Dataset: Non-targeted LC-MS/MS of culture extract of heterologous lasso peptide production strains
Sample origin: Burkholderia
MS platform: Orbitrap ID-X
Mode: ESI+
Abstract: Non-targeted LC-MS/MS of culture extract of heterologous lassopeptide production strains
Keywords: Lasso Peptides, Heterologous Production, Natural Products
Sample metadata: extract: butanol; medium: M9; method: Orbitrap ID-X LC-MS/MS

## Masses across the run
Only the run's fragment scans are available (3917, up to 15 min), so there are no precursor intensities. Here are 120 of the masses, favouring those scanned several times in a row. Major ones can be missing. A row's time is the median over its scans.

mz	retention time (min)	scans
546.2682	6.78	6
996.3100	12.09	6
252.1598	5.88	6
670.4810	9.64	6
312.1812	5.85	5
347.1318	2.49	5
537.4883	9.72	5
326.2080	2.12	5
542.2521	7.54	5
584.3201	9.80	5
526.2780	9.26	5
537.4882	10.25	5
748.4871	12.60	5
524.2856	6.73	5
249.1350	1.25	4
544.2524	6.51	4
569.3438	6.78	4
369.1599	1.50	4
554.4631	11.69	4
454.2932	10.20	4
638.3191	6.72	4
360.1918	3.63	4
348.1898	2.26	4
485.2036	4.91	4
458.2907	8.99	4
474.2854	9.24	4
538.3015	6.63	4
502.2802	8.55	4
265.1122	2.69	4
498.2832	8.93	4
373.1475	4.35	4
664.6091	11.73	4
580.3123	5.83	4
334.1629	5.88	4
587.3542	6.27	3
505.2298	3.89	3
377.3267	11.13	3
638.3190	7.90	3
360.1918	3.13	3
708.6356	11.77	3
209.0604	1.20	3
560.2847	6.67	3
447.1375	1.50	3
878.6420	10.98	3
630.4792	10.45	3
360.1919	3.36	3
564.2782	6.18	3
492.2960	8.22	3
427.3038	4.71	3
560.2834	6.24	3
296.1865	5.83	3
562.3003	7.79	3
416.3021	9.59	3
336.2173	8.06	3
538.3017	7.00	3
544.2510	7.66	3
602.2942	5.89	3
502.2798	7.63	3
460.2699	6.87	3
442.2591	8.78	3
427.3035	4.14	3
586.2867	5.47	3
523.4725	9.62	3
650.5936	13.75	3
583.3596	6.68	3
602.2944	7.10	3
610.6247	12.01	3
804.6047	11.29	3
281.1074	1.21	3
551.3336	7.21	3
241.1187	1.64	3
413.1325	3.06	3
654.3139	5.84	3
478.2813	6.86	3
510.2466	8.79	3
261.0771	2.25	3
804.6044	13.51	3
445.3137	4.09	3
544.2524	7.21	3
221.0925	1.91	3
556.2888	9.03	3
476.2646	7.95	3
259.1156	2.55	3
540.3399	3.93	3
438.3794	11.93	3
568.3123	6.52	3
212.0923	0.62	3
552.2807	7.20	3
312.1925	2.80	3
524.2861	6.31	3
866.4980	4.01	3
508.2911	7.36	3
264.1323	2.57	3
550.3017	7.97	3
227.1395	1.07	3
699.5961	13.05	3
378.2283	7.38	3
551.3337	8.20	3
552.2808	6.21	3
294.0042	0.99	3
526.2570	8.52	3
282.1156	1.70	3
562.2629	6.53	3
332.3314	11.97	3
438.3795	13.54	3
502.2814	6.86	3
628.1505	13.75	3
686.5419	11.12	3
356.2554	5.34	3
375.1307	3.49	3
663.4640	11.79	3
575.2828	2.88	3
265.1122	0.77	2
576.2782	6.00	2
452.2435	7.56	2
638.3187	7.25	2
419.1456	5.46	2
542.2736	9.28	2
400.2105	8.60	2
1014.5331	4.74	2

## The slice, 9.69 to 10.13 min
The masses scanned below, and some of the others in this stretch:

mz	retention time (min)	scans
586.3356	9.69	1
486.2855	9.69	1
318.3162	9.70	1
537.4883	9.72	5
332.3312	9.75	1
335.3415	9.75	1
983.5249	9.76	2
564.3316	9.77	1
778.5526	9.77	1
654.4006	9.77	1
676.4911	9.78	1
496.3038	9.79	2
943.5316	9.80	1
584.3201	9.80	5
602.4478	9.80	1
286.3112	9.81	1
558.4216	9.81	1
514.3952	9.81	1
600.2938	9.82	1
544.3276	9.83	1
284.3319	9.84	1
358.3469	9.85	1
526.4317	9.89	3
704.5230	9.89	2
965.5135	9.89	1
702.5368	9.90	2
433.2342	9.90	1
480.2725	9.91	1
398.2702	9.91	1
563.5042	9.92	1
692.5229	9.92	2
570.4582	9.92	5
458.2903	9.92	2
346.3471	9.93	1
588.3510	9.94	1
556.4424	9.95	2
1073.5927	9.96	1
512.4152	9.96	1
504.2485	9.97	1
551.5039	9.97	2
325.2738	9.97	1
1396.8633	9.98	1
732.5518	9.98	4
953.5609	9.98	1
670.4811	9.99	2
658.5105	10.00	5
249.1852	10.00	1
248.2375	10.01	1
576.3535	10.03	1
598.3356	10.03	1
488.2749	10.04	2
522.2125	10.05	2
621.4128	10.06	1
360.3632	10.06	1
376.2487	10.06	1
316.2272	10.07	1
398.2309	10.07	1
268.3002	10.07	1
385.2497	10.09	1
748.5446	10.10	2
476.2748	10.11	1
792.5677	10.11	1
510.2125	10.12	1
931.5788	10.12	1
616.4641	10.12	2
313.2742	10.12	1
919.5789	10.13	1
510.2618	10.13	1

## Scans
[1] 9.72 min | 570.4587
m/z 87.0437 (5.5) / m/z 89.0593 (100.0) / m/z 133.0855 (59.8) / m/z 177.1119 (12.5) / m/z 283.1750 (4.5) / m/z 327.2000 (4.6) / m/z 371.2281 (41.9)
Fragments: 371.2281 C16H35O9+, 133.0855 C6H13O3+, 89.0593 C4H9O2+. C29H64NO9+; most likely C29H60O9 as [M+NH4]+. No structure assigned. Class: Organooxygen compounds.
Possible structures for C29H60O9 [M+NH4]+ (probability):
  CCCCCCCCCCCC(C)OCCOCCOCCOCCOCCOCCOCCOCCO: 0.26
  CCCCCCCCCCCCCOCCOCCOCCOCCOCCOCCOCCOCCO: 0.14
  CCCCCCCCCCC(CC)OCCOCCOCCOCCOCCOCCOCCOCCO (in silico): 0.04
  CCCCCCC(CCCCCC)OCCOCCOCCOCCOCCOCCOCCOCCO (in silico): 0.03
  other: 0.53

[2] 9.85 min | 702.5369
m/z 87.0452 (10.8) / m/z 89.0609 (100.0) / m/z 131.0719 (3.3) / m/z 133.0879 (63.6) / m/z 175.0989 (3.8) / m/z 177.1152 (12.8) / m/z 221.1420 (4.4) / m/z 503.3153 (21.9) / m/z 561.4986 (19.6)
Tentative composition C35H76NO12+.

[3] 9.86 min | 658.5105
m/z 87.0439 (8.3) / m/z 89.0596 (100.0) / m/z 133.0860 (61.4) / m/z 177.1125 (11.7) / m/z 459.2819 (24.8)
C33H72NO11+; most likely C33H68O11 as [M+NH4]+. No structure assigned. Class: Organooxygen compounds.
Possible structures for C33H68O11 [M+NH4]+ (probability):
  C13-Alcohol-10-ethoxylate, CCCCCCCCCCCCCOCCOCCOCCOCCOCCOCCOCCOCCOCCOCCO: 0.23
  CCCCCCCCCCCC(C)OCCOCCOCCOCCOCCOCCOCCOCCOCCOCCO: 0.20
  CC(C)CCCCCCCCCCOCCOCCOCCOCCOCCOCCOCCOCCOCCOCCO: 0.05
  other: 0.52

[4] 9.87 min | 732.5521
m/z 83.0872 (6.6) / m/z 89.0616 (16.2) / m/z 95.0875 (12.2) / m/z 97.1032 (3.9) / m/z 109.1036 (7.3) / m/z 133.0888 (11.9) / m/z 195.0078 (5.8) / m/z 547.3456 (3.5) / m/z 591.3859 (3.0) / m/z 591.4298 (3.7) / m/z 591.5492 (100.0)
Tentative composition C36H78NO13+. A better scan would help confirm this. Much of the strong signal is not assigned to this ion.

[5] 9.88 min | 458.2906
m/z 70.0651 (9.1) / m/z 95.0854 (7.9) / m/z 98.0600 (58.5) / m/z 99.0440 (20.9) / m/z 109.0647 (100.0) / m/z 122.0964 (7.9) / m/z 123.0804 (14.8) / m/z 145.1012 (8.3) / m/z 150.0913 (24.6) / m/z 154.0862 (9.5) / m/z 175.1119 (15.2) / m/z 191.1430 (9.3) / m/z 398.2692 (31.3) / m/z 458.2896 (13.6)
Fragments: 398.2692 C25H36NO3+, 150.0913 C9H12NO+, 109.0647 C7H9O+, 98.0600 C5H8NO+. Ion formula C27H40NO5+; adduct and structure open.

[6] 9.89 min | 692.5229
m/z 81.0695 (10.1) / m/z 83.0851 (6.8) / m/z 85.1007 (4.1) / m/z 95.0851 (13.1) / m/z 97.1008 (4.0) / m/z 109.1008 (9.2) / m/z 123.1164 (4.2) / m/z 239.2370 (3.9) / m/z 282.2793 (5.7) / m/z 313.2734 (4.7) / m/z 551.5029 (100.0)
Fragments: 551.5029 C35H67O4+, 282.2793 C18H36NO+, 109.1008 C8H13+, 95.0851 C7H11+, 83.0851 C6H11+, 81.0695 C6H9+. Fragments are those of a phosphatidylethanolamine. Mass fits PE 32:0, C37H74NO8P, as [M+H]+.

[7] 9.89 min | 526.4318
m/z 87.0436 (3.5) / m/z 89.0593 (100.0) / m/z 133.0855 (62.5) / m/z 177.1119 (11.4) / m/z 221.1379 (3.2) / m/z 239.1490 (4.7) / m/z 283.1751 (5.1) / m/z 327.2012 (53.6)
C27H60NO8+; most likely C27H56O8 as [M+NH4]+. No structure assigned. Class: Organooxygen compounds.
Possible structures for C27H56O8 [M+NH4]+ (probability):
  CCCCCCCCCCCCCOCCOCCOCCOCCOCCOCCOCCO: 0.19
  CCCCCCCCCCCC(C)OCCOCCOCCOCCOCCOCCOCCO (in silico): 0.10
  other: 0.71

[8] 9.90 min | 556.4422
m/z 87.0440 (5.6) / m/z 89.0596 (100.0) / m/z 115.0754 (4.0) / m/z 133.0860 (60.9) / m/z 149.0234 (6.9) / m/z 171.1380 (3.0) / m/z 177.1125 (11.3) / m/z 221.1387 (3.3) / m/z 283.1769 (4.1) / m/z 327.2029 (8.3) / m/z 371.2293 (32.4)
Peaks explained: 133.0860 C6H13O3+, 89.0596 C4H9O2+. [M+NH4]+ of C28H58O9; probably Octaethylene glycol monododecyl ether, CCCCCCCCCCCCOCCOCCOCCOCCOCCOCCOCCOCCO or a near isomer.

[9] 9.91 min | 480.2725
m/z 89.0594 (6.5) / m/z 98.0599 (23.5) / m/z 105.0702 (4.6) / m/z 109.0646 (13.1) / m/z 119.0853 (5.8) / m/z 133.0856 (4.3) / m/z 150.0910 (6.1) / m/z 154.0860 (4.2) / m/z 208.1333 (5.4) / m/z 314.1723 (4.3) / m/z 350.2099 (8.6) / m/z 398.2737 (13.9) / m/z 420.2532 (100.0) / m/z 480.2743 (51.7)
Assigned ions: 420.2532 C27H34NO3+, 150.0910 C9H12NO+, 109.0646 C7H9O+, 98.0599 C5H8NO+. C27H39NNaO5+; most likely C27H39NO5 as [M+Na]+. No structure assigned.

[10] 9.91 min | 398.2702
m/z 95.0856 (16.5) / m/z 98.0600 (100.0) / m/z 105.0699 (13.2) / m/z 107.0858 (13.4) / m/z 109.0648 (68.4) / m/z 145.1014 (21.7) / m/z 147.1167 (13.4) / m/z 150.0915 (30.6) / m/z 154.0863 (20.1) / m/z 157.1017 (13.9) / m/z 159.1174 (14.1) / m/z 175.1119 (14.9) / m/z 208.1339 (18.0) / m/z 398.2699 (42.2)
Assigned ions: 109.0648 C7H9O+, 98.0600 C5H8NO+. Tentative composition C25H36NO3+.

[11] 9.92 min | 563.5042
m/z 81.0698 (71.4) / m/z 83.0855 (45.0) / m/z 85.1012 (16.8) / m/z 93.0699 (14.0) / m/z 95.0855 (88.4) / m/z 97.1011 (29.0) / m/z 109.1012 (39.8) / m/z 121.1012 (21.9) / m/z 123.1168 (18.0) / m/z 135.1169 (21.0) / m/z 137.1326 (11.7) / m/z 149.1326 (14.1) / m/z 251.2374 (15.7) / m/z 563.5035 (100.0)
Ion formula C36H67O4+; adduct and structure open.

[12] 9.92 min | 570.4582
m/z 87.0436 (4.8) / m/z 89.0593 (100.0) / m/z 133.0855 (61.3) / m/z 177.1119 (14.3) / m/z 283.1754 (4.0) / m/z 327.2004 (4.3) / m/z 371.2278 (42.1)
Fragment formulas: 371.2278 C16H35O9+, 133.0855 C6H13O3+, 89.0593 C4H9O2+. C29H64NO9+; most likely C29H60O9 as [M+NH4]+. No structure assigned.
Possible structures for C29H60O9 [M+NH4]+ (probability):
  CCCCCCCCCCCC(C)OCCOCCOCCOCCOCCOCCOCCOCCO: 0.26
  CCCCCCCCCCCCCOCCOCCOCCOCCOCCOCCOCCOCCO: 0.14
  CCCCCCCCCCC(CC)OCCOCCOCCOCCOCCOCCOCCOCCO (in silico): 0.04
  CCCCCCC(CCCCCC)OCCOCCOCCOCCOCCOCCOCCOCCO (in silico): 0.03
  other: 0.53

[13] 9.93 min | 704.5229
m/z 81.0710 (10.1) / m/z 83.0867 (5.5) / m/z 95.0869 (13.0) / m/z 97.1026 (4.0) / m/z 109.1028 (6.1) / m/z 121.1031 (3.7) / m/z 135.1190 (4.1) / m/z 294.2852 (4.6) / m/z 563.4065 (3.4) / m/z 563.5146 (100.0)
Ion formula C38H75NO8P+; adduct and structure open. Class: Glycerophospholipids.

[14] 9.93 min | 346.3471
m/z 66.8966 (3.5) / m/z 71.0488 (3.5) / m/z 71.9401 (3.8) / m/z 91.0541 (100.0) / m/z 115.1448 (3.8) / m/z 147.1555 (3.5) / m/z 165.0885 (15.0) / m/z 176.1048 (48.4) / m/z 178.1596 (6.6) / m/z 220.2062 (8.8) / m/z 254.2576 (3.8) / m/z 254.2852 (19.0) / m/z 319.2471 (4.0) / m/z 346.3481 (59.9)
Ion formula C24H44N+; adduct and structure open. Class: Benzene and substituted derivatives. A better scan would help confirm this.

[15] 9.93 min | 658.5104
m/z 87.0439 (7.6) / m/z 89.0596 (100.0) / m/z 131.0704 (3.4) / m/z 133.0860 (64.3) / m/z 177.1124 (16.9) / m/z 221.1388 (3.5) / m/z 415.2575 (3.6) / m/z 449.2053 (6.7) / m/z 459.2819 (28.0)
Fragments: 459.2819 C20H43O11+, 177.1124 C8H17O4+, 133.0860 C6H13O3+, 89.0596 C4H9O2+. C33H72NO11+; most likely C33H68O11 as [M+NH4]+. No structure assigned. Class: Organooxygen compounds.
Possible structures for C33H68O11 [M+NH4]+ (probability):
  C13-Alcohol-10-ethoxylate, CCCCCCCCCCCCCOCCOCCOCCOCCOCCOCCOCCOCCOCCOCCO: 0.23
  CCCCCCCCCCCC(C)OCCOCCOCCOCCOCCOCCOCCOCCOCCOCCO: 0.20
  CC(C)CCCCCCCCCCOCCOCCOCCOCCOCCOCCOCCOCCOCCOCCO: 0.05
  other: 0.52

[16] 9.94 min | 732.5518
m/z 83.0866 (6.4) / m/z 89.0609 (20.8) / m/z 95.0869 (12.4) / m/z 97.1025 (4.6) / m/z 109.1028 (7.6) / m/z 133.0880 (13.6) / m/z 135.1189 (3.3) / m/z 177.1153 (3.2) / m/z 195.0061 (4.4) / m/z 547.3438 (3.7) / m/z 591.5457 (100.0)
Tentative composition C36H78NO13+. A better scan would help confirm this.

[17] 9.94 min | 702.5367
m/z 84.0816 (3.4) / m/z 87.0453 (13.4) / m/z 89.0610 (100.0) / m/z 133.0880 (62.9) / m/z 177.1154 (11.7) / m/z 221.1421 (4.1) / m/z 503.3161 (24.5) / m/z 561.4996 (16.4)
Tentative composition C35H76NO12+.

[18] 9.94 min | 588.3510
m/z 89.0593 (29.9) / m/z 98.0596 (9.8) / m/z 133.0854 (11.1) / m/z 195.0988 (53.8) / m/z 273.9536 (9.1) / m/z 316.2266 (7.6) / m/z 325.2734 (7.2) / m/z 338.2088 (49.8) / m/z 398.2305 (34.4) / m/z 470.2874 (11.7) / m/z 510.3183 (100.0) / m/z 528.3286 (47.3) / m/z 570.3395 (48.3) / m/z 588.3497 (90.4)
Tentative formulas, best first: C31H51NNaO8+, score 0.80. If right, neutral C31H51NO8, [M+Na]+. If C31H51NNaO8+: fragment formulas: 570.3395 C31H49NNaO7+, 510.3183 C29H45NNaO5+, 338.2088 C20H29NNaO2+, 195.0988 C9H16NaO3+. Mass differences fit H2O to 570.3395, C2H4O2 to 528.3286.

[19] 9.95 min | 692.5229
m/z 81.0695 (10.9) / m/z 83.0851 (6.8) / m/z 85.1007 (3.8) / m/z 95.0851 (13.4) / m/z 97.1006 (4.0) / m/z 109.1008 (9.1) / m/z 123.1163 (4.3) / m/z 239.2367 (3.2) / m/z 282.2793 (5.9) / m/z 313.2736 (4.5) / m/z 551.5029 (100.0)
Assigned ions: 551.5029 C35H67O4+, 95.0851 C7H11+, 81.0695 C6H9+. Fragments are those of a phosphatidylethanolamine. Mass fits PE 32:0, C37H74NO8P, as [M+H]+.

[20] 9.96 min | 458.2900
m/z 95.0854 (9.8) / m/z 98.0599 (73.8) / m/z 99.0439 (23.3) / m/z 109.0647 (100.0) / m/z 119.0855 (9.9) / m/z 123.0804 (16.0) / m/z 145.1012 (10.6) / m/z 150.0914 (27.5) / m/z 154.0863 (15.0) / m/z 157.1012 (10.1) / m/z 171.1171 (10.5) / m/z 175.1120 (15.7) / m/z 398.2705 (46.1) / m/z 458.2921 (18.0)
Elutes with scan 9, and together they fit one molecule, C27H39NO5, as [M+Na]+ there and [M+H]+ here. So this ion is probably C27H40NO5+.

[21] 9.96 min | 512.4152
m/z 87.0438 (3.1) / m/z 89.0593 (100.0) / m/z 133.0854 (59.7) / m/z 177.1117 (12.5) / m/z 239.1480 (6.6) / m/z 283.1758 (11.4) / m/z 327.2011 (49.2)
Assigned product ions: 327.2011 C14H31O8+, 177.1117 C8H17O4+, 133.0854 C6H13O3+, 89.0593 C4H9O2+. C26H58NO8+; most likely C26H54O8 as [M+NH4]+. No structure assigned. Class: Organooxygen compounds.

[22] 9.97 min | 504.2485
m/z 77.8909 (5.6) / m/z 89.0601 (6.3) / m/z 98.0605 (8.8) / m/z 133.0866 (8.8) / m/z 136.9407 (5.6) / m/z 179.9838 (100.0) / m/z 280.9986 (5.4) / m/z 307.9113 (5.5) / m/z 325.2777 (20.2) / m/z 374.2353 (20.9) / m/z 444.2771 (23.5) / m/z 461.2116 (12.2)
Small ions: 133.0866 C6H13O3+, 98.0605 C5H8NO+, 89.0601 C4H9O2+.

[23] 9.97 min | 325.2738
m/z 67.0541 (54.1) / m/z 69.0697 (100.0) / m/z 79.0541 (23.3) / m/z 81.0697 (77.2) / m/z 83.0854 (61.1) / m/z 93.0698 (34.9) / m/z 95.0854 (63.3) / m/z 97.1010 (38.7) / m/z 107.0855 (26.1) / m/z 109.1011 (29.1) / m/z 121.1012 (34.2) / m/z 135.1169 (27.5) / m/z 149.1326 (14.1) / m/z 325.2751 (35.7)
Fragments: 97.1010 C7H13+, 95.0854 C7H11+, 83.0854 C6H11+, 81.0697 C6H9+, 69.0697 C5H9+, 67.0541 C5H7+. Ion formula C20H37O3+; adduct and structure open. Class: Glycerolipids.

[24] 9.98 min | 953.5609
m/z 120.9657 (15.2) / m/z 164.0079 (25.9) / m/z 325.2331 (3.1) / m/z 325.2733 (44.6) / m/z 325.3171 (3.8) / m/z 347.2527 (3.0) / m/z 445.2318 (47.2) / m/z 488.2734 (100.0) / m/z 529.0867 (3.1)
Assigned product ions: 488.2734 C22H44NNaO7P+, 164.0079 C2H8NNaO4P+. Ion formula C44H88N2NaO14P2+; adduct and structure open. Class: Glycerophospholipids.

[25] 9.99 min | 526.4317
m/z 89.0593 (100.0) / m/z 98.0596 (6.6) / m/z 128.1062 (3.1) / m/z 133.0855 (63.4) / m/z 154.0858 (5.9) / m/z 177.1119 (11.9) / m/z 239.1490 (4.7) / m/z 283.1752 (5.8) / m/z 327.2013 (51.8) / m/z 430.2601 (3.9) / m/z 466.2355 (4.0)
Fragment formulas: 327.2013 C14H31O8+, 283.1752 C12H27O7+, 154.0858 C8H12NO2+. C27H60NO8+; most likely C27H56O8 as [M+NH4]+. No structure assigned. Class: Organooxygen compounds.
Possible structures for C27H56O8 [M+NH4]+ (probability):
  CCCCCCCCCCCCCOCCOCCOCCOCCOCCOCCOCCO: 0.19
  CCCCCCCCCCCC(C)OCCOCCOCCOCCOCCOCCOCCO (in silico): 0.10
  other: 0.71

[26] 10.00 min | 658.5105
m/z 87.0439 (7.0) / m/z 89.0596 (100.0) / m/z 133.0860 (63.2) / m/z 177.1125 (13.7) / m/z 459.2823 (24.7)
Fragments: 177.1125 C8H17O4+, 133.0860 C6H13O3+, 89.0596 C4H9O2+, 87.0439 C4H7O2+. C33H72NO11+; most likely C33H68O11 as [M+NH4]+. No structure assigned. Class: Organooxygen compounds.
Possible structures for C33H68O11 [M+NH4]+ (probability):
  C13-Alcohol-10-ethoxylate, CCCCCCCCCCCCCOCCOCCOCCOCCOCCOCCOCCOCCOCCOCCO: 0.23
  CCCCCCCCCCCC(C)OCCOCCOCCOCCOCCOCCOCCOCCOCCOCCO: 0.20
  CC(C)CCCCCCCCCCOCCOCCOCCOCCOCCOCCOCCOCCOCCOCCO: 0.05
  other: 0.52

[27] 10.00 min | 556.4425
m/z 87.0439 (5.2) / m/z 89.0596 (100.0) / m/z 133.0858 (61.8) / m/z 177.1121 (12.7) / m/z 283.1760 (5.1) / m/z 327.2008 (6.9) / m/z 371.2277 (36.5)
Peaks explained: 371.2277 C16H35O9+, 327.2008 C14H31O8+, 177.1121 C8H17O4+, 133.0858 C6H13O3+, 89.0596 C4H9O2+, 87.0439 C4H7O2+. [M+NH4]+ of C28H58O9; probably Octaethylene glycol monododecyl ether, CCCCCCCCCCCCOCCOCCOCCOCCOCCOCCOCCOCCO or a near isomer. Class: Organooxygen compounds.

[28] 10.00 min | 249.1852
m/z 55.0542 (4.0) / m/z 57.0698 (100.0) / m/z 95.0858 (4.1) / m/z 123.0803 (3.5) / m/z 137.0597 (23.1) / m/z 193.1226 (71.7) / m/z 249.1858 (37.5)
Fragments: 193.1226 C12H17O2+, 137.0597 C8H9O2+, 57.0698 C4H9+. Ion formula C16H25O2+; adduct and structure open.

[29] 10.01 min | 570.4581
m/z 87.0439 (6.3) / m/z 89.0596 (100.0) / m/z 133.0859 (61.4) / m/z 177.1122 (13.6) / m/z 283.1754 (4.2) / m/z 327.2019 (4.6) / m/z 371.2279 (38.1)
Fragments: 371.2279 C16H35O9+, 133.0859 C6H13O3+, 89.0596 C4H9O2+. C29H64NO9+; most likely C29H60O9 as [M+NH4]+. No structure assigned. Class: Organooxygen compounds.
Possible structures for C29H60O9 [M+NH4]+ (probability):
  CCCCCCCCCCCC(C)OCCOCCOCCOCCOCCOCCOCCOCCO: 0.26
  CCCCCCCCCCCCCOCCOCCOCCOCCOCCOCCOCCOCCO: 0.14
  CCCCCCCCCCC(CC)OCCOCCOCCOCCOCCOCCOCCOCCO (in silico): 0.04
  CCCCCCC(CCCCCC)OCCOCCOCCOCCOCCOCCOCCOCCO (in silico): 0.03
  other: 0.53

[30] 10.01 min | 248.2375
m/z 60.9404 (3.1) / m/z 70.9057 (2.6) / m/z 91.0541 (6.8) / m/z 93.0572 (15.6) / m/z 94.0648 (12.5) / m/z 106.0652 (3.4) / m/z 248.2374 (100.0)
Peaks explained: 106.0652 C7H8N+, 94.0648 C6H8N+, 91.0541 C7H7+. Ion formula C17H30N+; adduct and structure open. Class: Pyridines and derivatives.

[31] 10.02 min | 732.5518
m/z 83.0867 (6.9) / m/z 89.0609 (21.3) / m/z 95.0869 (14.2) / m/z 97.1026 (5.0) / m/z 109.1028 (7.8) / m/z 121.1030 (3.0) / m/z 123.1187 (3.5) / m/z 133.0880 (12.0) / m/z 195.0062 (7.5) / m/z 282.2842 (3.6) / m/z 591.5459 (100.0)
Tentative composition C36H78NO13+. A better scan would help confirm this.

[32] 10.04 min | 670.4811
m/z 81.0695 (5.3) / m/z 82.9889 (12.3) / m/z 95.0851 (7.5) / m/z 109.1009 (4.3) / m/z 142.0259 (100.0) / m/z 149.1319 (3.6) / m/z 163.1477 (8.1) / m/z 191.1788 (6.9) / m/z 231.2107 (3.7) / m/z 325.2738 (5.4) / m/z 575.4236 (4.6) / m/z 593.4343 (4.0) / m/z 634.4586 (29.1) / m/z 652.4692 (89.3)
Tentative formulas, best first: C37H69NO7P+, score 0.73; C44H64NO4+, score 0.20. If right, neutral C37H68NO7P, [M+H]+. If C37H69NO7P+: assigned product ions: 652.4692 C37H67NO6P+, 634.4586 C37H65NO5P+, 142.0259 C2H9NO4P+, 82.9889 H4O3P+. Mass differences fit H2O to 652.4692, 2 H2O to 634.4586.

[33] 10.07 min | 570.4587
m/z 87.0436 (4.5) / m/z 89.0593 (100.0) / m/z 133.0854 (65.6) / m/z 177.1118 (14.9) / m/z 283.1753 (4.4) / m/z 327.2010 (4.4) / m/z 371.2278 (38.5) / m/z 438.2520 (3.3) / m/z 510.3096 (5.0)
Peaks explained: 133.0854 C6H13O3+, 89.0593 C4H9O2+. C29H64NO9+; most likely C29H60O9 as [M+NH4]+. No structure assigned. Class: Organooxygen compounds.
Possible structures for C29H60O9 [M+NH4]+ (probability):
  CCCCCCCCCCCC(C)OCCOCCOCCOCCOCCOCCOCCOCCO: 0.26
  CCCCCCCCCCCCCOCCOCCOCCOCCOCCOCCOCCOCCO: 0.14
  CCCCCCCCCCC(CC)OCCOCCOCCOCCOCCOCCOCCOCCO (in silico): 0.04
  CCCCCCC(CCCCCC)OCCOCCOCCOCCOCCOCCOCCOCCO (in silico): 0.03
  other: 0.53

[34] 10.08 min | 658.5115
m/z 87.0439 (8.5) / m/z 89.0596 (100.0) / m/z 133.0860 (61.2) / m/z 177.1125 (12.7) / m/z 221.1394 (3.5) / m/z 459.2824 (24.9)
Fragment formulas: 177.1125 C8H17O4+, 133.0860 C6H13O3+, 89.0596 C4H9O2+, 87.0439 C4H7O2+. C33H72NO11+; most likely C33H68O11 as [M+NH4]+. No structure assigned.
Possible structures for C33H68O11 [M+NH4]+ (probability):
  C13-Alcohol-10-ethoxylate, CCCCCCCCCCCCCOCCOCCOCCOCCOCCOCCOCCOCCOCCOCCO: 0.23
  CCCCCCCCCCCC(C)OCCOCCOCCOCCOCCOCCOCCOCCOCCOCCO: 0.20
  CC(C)CCCCCCCCCCOCCOCCOCCOCCOCCOCCOCCOCCOCCOCCO: 0.05
  other: 0.52

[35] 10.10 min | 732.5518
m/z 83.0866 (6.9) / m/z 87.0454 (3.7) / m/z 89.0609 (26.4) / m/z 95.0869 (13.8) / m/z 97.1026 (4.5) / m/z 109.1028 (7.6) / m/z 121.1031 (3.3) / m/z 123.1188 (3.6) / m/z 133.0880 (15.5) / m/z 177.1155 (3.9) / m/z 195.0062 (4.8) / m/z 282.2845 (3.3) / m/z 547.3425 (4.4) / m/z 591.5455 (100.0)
Tentative composition C36H78NO13+. A better scan would help confirm this.

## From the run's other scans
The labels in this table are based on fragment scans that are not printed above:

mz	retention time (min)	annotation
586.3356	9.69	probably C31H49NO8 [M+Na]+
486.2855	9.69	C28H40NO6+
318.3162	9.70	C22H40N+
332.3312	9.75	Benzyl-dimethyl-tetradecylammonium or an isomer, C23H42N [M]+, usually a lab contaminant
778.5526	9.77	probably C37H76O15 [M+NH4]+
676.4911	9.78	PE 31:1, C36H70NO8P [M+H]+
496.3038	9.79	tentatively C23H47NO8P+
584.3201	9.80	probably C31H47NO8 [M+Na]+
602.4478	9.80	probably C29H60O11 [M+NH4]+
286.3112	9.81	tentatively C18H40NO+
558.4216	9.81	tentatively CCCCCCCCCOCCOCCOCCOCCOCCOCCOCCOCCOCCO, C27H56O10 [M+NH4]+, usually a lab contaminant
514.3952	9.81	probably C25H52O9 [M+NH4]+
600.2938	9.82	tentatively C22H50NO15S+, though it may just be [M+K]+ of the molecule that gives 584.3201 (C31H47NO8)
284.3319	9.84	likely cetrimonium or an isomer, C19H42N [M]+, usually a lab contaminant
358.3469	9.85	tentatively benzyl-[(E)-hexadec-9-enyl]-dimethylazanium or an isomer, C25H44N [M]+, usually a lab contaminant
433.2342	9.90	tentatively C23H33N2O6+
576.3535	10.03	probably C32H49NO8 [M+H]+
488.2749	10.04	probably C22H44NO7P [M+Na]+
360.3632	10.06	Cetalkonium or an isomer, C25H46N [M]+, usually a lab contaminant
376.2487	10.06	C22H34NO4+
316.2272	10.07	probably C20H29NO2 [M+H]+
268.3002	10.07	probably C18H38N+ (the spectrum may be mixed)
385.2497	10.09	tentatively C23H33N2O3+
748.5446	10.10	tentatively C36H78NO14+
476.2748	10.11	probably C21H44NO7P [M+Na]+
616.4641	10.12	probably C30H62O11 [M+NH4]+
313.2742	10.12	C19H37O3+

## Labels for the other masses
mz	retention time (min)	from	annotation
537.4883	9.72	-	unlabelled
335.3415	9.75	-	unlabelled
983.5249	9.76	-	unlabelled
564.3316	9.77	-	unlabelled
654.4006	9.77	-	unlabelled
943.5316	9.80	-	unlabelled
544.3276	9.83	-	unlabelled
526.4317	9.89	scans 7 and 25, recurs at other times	probably C27H56O8 [M+NH4]+ (perhaps background, or a peak's tail)
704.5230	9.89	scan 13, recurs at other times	C38H75NO8P+ (perhaps background, or a peak's tail)
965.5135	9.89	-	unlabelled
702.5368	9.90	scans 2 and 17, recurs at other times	tentatively C35H76NO12+ (perhaps background, or a peak's tail)
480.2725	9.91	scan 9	probably C27H39NO5 [M+Na]+
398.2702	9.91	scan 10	tentatively C25H36NO3+
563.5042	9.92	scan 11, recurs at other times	C36H67O4+ (perhaps background, or a peak's tail)
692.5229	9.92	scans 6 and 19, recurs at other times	PE 32:0, C37H74NO8P [M+H]+ (perhaps background, or a peak's tail)
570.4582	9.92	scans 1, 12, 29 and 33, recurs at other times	probably C29H60O9 [M+NH4]+ (perhaps background, or a peak's tail)
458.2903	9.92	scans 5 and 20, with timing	probably [M+H]+ of the molecule that gives 480.2725 (C27H39NO5)
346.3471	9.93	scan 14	probably C24H44N+
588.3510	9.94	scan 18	unlabelled
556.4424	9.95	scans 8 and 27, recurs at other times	likely Octaethylene glycol monododecyl ether or an isomer, C28H58O9 [M+NH4]+, usually a lab contaminant (perhaps background, or a peak's tail)
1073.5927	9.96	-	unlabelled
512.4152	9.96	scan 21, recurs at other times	probably C26H54O8 [M+NH4]+ (perhaps background, or a peak's tail)
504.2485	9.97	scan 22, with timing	probably [M+K]+ of the molecule that gives 488.2749 (C22H44NO7P)
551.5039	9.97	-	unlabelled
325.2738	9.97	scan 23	C20H37O3+
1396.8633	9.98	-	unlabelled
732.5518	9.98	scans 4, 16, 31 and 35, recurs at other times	tentatively C36H78NO13+ (the spectrum may be mixed) (perhaps background, or a peak's tail)
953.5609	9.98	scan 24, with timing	probably [2M+Na]+ of the molecule that gives 488.2749 (C22H44NO7P)
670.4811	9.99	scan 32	unlabelled
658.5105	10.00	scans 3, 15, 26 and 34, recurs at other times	probably C33H68O11 [M+NH4]+ (perhaps background, or a peak's tail)
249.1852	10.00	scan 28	C16H25O2+
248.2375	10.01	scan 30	C17H30N+
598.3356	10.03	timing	probably [M+Na]+ of the molecule that gives 576.3535 (C32H49NO8)
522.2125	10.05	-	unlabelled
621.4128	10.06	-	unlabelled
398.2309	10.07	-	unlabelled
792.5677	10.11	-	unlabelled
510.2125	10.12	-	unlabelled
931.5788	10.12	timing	probably [2M+H]+ of the molecule that gives 488.2749 (C22H44NO7P)
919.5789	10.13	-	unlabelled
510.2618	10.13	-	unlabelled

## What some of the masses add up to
- At 9.91 min, 2 masses probably come from one molecule, C27H39NO5: 480.2725 [M+Na]+ and 458.2903 [M+H]+.
- At 10.03 min, 2 masses probably come from one molecule, C32H49NO8: 576.3535 [M+H]+ and 598.3356 [M+Na]+.
- At 10.04 min, 4 masses probably come from one molecule, C22H44NO7P: 488.2749 [M+Na]+, 504.2485 [M+K]+, 931.5788 [2M+H]+ and 953.5609 [2M+Na]+.